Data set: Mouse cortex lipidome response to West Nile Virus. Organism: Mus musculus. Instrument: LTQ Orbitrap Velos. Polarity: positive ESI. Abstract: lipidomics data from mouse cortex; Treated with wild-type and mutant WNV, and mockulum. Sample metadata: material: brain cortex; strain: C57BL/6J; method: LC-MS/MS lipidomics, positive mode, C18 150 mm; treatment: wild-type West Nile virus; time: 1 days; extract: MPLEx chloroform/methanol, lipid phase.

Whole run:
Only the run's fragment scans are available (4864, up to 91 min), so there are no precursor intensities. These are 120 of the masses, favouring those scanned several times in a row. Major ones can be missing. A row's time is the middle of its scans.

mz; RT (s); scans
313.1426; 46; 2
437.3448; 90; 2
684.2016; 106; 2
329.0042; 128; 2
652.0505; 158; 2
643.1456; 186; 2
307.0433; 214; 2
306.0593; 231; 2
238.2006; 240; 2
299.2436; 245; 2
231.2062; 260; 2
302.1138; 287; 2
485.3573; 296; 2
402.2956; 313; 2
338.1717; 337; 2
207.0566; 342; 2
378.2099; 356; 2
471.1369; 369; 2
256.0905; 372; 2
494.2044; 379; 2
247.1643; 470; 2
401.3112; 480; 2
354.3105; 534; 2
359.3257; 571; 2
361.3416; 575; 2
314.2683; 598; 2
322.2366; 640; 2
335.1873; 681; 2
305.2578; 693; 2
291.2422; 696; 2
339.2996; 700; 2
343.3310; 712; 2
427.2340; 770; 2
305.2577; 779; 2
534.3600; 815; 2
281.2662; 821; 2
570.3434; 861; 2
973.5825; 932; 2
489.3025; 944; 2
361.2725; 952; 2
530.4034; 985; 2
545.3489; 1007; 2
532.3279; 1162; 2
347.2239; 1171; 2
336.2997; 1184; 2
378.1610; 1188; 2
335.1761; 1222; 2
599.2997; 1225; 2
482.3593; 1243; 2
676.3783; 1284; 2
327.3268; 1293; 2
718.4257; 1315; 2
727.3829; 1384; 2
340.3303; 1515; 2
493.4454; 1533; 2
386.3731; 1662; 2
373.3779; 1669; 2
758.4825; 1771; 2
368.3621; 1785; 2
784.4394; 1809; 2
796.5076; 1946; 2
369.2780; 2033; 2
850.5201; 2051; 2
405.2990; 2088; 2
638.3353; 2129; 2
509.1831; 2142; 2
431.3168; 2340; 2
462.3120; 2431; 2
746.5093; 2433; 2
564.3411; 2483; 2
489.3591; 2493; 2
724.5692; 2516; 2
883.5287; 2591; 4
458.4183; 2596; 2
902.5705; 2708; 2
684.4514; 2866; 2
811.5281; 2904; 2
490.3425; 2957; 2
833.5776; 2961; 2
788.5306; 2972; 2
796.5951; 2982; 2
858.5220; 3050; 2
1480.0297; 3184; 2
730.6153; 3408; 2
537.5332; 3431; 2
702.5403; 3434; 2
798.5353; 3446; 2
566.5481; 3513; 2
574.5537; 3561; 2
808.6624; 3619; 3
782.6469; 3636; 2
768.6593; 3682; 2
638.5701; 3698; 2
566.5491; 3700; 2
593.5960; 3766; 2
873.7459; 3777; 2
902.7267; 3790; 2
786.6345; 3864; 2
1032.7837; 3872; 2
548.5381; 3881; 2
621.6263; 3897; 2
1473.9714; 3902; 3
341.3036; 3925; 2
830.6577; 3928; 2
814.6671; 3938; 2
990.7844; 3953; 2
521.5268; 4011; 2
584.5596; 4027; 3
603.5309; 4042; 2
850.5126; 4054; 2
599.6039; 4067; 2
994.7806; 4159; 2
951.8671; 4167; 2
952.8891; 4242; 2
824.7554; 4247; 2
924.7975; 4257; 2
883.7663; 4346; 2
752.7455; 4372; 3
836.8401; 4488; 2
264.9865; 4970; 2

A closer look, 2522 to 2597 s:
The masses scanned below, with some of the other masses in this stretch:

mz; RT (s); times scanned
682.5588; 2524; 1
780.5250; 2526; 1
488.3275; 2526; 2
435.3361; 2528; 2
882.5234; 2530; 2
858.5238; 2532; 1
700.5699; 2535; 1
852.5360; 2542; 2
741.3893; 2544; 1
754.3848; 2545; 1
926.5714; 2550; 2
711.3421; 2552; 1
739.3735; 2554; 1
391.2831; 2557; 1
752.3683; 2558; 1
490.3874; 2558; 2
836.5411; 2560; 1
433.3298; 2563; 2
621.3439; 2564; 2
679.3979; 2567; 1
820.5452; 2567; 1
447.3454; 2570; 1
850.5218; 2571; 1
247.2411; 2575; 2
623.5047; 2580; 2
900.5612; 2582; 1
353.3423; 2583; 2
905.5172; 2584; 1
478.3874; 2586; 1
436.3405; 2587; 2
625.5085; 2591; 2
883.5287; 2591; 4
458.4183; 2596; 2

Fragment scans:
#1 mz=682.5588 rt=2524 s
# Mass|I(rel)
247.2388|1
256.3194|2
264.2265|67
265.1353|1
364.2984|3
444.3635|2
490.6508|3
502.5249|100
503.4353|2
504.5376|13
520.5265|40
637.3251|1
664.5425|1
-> Likely inorganic or metal-containing ion. A better scan would help confirm this. Confidence 0.78.

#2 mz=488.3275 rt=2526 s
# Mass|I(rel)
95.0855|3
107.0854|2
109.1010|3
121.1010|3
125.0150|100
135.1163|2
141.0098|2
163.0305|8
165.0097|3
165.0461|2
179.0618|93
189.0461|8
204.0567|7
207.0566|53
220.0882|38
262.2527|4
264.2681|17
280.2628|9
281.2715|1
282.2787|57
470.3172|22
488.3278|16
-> Precursor loses H2O to 470.3172. Ranked ion formulas (unconfirmed): C29H47NO3P+ 0.79; C30H47ClNO2+ 0.21. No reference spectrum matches.

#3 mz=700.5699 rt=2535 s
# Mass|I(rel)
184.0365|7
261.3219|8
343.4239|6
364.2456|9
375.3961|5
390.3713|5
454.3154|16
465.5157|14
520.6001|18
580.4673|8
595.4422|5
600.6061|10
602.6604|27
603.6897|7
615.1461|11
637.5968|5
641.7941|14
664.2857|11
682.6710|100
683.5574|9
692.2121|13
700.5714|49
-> Ion formula C40H78NO8+; adduct and structure open. A better scan would help confirm this. Some main peaks are unassigned, so the spectrum may be mixed.

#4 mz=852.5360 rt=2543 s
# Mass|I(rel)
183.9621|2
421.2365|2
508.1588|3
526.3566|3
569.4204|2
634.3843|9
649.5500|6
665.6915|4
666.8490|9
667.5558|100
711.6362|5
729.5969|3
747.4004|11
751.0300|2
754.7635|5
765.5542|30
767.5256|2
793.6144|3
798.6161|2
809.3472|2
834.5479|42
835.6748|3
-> Ion formula C46H79NO11P+; adduct and structure open. A better scan would help confirm this. Confidence 0.92.
Assigned peaks:
m/z 634.3843 C35H57NO7P+

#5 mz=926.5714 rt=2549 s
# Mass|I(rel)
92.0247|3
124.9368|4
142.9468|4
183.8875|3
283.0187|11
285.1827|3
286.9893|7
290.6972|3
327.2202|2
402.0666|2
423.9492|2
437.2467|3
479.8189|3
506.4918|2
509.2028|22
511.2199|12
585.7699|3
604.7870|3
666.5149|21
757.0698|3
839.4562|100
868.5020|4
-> Best ion formula, uncertain: C49H85NO13P+. This ion alone may not settle the call.

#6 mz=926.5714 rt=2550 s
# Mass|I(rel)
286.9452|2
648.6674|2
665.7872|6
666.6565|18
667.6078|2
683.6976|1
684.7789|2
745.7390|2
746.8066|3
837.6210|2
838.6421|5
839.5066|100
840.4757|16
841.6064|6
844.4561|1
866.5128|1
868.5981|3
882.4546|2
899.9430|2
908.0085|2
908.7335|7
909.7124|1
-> Best ion formula, uncertain: C49H85NO13P+. Confidence 0.56.
Assigned peaks:
m/z 840.4757 C44H73O13P+•
m/z 839.5066 C45H76O12P+ loss of C4H9NO

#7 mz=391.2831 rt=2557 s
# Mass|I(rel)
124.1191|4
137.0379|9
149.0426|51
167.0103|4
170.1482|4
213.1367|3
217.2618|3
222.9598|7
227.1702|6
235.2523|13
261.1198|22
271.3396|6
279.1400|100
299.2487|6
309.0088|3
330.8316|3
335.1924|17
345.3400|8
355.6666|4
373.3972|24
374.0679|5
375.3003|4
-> Best ion formula, uncertain: C24H39O4+. A better scan would help confirm this. Some main peaks are unassigned, so the spectrum may be mixed.

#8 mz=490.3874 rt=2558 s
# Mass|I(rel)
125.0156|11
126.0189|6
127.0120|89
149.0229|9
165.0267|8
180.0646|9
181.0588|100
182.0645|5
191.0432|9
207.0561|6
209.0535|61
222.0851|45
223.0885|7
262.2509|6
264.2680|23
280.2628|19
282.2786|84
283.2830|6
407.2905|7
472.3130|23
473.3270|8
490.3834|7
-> Best ion formula, uncertain: C30H52NO4+. A better scan would help confirm this. Some main peaks are unassigned, so the spectrum may be mixed.

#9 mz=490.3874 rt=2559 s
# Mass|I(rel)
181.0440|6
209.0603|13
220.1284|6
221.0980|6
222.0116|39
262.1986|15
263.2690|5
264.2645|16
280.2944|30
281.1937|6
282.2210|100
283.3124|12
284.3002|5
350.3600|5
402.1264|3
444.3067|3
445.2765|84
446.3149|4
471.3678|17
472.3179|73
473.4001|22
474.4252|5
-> Best ion formula, uncertain: C30H52NO4+.

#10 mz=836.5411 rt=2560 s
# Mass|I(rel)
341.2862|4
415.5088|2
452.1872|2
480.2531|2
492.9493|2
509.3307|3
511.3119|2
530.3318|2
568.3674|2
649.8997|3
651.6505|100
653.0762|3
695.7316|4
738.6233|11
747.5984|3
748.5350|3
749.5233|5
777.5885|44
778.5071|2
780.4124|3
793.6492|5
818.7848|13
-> Best ion formula, uncertain: C46H79NO10P+. A better scan would help confirm this. Some main peaks are unassigned, so the spectrum may be mixed.

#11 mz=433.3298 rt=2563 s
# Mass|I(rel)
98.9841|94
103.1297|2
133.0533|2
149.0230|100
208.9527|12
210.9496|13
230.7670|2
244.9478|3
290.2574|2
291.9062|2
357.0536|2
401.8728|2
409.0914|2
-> Best ion formula, uncertain: C27H45O4+. Some main peaks are unassigned, so the spectrum may be mixed.

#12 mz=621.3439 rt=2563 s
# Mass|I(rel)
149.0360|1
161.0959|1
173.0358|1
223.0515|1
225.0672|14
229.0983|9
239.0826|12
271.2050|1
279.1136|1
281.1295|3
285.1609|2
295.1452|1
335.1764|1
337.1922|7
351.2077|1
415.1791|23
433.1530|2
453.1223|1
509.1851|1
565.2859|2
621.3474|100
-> Ranked ion formulas (unconfirmed): C34H55O6P2+ 0.53. Top candidate: [M+H]+ of C34H54O6P2. If C34H55O6P2+: assigned product ions: 565.2859 C30H47O6P2+, 415.1791 C20H33O5P2+, 351.2077 C20H32O3P+, 337.1922 C19H30O3P+, 295.1452 C16H24O3P+, 285.1609 C15H26O3P+, 281.1295 C15H22O3P+, 271.2050 C19H27O+, 239.0826 C12H16O3P+, 229.0983 C11H18O3P+, 225.0672 C11H14O3P+, 173.0358 C7H10O3P+, 161.0959 C11H13O+. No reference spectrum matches.

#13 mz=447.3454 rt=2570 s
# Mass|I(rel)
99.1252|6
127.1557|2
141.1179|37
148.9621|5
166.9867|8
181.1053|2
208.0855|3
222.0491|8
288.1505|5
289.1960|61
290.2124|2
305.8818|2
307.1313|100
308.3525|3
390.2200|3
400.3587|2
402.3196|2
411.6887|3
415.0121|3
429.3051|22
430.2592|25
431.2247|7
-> Best ion formula, uncertain: C28H47O4+. A better scan would help confirm this. Some main peaks are unassigned, so the spectrum may be mixed.

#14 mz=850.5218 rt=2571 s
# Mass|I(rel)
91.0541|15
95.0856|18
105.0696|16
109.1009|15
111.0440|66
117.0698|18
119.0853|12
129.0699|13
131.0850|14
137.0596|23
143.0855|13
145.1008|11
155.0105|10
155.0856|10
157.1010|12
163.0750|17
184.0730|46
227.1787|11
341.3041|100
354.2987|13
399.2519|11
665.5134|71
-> Fragments with one fitting formula: 157.1010 C12H13+, 155.0856 C12H11+, 145.1008 C11H13+, 143.0855 C11H11+, 131.0850 C10H11+, 129.0699 C10H9+, 119.0853 C9H11+, 117.0698 C9H9+, 111.0440 C6H7O2+, 109.1009 C8H13+, 105.0696 C8H9+, 95.0856 C7H11+, 91.0541 C7H7+. No formula scored well. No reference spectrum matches.

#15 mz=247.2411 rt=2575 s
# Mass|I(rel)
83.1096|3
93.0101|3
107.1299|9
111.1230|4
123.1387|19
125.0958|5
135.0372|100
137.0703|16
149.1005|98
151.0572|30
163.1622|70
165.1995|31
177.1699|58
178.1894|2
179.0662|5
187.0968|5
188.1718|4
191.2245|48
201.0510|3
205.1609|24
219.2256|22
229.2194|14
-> Ion formula C18H31+; adduct and structure open. A better scan would help confirm this. Some main peaks are unassigned, so the spectrum may be mixed.

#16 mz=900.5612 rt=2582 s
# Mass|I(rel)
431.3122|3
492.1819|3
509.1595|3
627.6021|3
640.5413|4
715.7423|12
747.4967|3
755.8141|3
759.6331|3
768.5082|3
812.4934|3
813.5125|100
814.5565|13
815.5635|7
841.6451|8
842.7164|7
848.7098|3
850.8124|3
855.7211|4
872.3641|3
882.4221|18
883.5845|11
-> Best ion formula, uncertain: C47H83NO13P+. This ion alone may not settle the call.

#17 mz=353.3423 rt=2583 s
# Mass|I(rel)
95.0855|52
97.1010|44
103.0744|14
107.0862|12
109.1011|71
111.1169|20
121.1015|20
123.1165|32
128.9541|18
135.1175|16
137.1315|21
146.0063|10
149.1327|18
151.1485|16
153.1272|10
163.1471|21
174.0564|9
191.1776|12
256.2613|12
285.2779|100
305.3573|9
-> C23H45O2+; most likely C23H44O2 as [M+H]+. No structure assigned. Confidence 0.87.
Assigned peaks:
m/z 285.2779 C18H37O2+ loss of C5H8
m/z 163.1471 C12H19+
m/z 153.1272 C10H17O+
m/z 151.1485 C11H19+
m/z 149.1327 C11H17+
m/z 137.1315 C10H17+
m/z 135.1175 C10H15+
m/z 123.1165 C9H15+
m/z 121.1015 C9H13+
m/z 111.1169 C8H15+
m/z 109.1011 C8H13+
m/z 107.0862 C8H11+
m/z 103.0744 C5H11O2+
m/z 97.1010 C7H13+
m/z 95.0855 C7H11+

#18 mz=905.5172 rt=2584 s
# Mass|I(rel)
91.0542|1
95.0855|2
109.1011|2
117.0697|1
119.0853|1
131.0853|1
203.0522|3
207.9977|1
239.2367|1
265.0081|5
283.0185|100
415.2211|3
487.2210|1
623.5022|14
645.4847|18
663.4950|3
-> Lipid PI 38:6 (C47H79O13P, [M+Na]+); chains and positions are not fixed. Confidence 0.98.
Assigned peaks:
m/z 283.0185 C6H13NaO9P+
m/z 265.0081 C6H11NaO8P+

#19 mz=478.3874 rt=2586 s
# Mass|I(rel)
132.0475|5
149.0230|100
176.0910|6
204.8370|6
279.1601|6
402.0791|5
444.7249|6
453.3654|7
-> Best ion formula, uncertain: C29H52NO4+. Confidence 0.87.
Assigned peaks:
m/z 176.0910 C7H14NO4+
m/z 149.0230 C8H5O3+

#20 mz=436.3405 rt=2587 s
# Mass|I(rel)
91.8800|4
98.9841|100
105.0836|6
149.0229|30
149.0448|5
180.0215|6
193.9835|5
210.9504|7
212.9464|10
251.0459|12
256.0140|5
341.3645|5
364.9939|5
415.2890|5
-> Best ion formula, uncertain: C26H46NO4+. Some main peaks are unassigned, so the spectrum may be mixed.

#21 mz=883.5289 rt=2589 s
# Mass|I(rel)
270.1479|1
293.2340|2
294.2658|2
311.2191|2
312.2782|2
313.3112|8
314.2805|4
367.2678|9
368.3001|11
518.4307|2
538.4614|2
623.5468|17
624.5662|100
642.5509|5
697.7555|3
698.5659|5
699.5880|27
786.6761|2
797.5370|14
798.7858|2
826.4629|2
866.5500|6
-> Likely the lipid PI 38:6 (C47H79O13P, [M+H]+). A better scan would help confirm this. Confidence 0.85.
Assigned peaks:
m/z 367.2678 C18H39O7+

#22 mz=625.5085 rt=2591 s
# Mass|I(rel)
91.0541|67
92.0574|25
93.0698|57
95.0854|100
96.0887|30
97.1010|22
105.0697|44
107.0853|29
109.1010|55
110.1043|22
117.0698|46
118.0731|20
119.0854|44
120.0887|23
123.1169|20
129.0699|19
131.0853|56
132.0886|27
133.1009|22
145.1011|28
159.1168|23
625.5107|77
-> Fragments with one fitting formula: 159.1168 C12H15+, 145.1011 C11H13+, 133.1009 C10H13+, 131.0853 C10H11+, 129.0699 C10H9+, 123.1169 C9H15+, 119.0854 C9H11+, 117.0698 C9H9+, 109.1010 C8H13+, 107.0853 C8H11+, 105.0697 C8H9+, 97.1010 C7H13+, 95.0854 C7H11+, 93.0698 C7H9+, 91.0541 C7H7+. No formula scored well. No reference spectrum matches.

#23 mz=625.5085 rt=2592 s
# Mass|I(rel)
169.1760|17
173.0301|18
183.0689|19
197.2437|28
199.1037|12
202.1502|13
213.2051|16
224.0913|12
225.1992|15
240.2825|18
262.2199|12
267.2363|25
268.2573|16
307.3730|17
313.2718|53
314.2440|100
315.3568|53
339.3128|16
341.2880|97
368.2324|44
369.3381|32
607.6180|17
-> Best ion formula, uncertain: C41H67O4+. The selected precursor is its M+2 isotope peak.

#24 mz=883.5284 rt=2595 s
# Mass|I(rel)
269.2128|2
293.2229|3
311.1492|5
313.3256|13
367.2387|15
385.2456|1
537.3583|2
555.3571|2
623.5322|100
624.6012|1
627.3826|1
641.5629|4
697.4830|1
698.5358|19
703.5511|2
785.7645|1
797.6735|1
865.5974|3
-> Likely the lipid PI 38:6 (C47H79O13P, [M+H]+). A better scan would help confirm this. Confidence 0.90.
Assigned peaks:
m/z 698.5358 C44H75O4P+•
m/z 367.2387 C21H36O3P+
m/z 311.1492 C16H23O6+

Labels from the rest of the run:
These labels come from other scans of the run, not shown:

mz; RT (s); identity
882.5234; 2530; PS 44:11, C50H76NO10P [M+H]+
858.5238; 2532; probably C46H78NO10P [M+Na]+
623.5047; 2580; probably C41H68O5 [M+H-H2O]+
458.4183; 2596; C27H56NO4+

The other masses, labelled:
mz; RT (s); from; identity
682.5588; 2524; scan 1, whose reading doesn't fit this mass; no label
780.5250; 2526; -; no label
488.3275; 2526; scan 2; no label
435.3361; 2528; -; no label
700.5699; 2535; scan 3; probably C40H78NO8+ (the spectrum may be mixed)
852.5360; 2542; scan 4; probably C46H79NO11P+
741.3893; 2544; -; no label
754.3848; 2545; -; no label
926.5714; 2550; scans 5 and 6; tentatively C49H85NO13P+
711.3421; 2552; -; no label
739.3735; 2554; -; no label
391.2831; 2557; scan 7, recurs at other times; tentatively C24H39O4+ (the spectrum may be mixed) (perhaps background, or a peak's tail)
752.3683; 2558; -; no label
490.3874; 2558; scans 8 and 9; tentatively C30H52NO4+ (the spectrum may be mixed)
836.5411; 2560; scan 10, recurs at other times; tentatively C46H79NO10P+ (the spectrum may be mixed) (perhaps background, or a peak's tail)
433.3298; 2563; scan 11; tentatively C27H45O4+ (the spectrum may be mixed)
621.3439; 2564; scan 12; no label
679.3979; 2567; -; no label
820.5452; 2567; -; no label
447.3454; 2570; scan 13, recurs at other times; tentatively C28H47O4+ (the spectrum may be mixed) (perhaps background, or a peak's tail)
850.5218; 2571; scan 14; no label
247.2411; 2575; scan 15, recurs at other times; probably C18H31+ (the spectrum may be mixed) (perhaps background, or a peak's tail)
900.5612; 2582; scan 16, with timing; probably [M+NH4]+ of the molecule that gives 905.5172 (PI 38:6)
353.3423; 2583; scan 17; probably C23H44O2 [M+H]+
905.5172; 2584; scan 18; PI 38:6, C47H79O13P [M+Na]+
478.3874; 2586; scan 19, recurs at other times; tentatively C29H52NO4+ (perhaps background, or a peak's tail)
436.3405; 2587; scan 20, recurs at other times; tentatively C26H46NO4+ (the spectrum may be mixed) (perhaps background, or a peak's tail)
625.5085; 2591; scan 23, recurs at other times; perhaps an isotope peak of C41H67O4+ (perhaps background, or a peak's tail)
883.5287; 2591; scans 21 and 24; likely PI 38:6, C47H79O13P [M+H]+

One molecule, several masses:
- At 2584 s, 2 masses probably come from one molecule, PI 38:6 (C47H79O13P): 905.5172 [M+Na]+ and 900.5612 [M+NH4]+.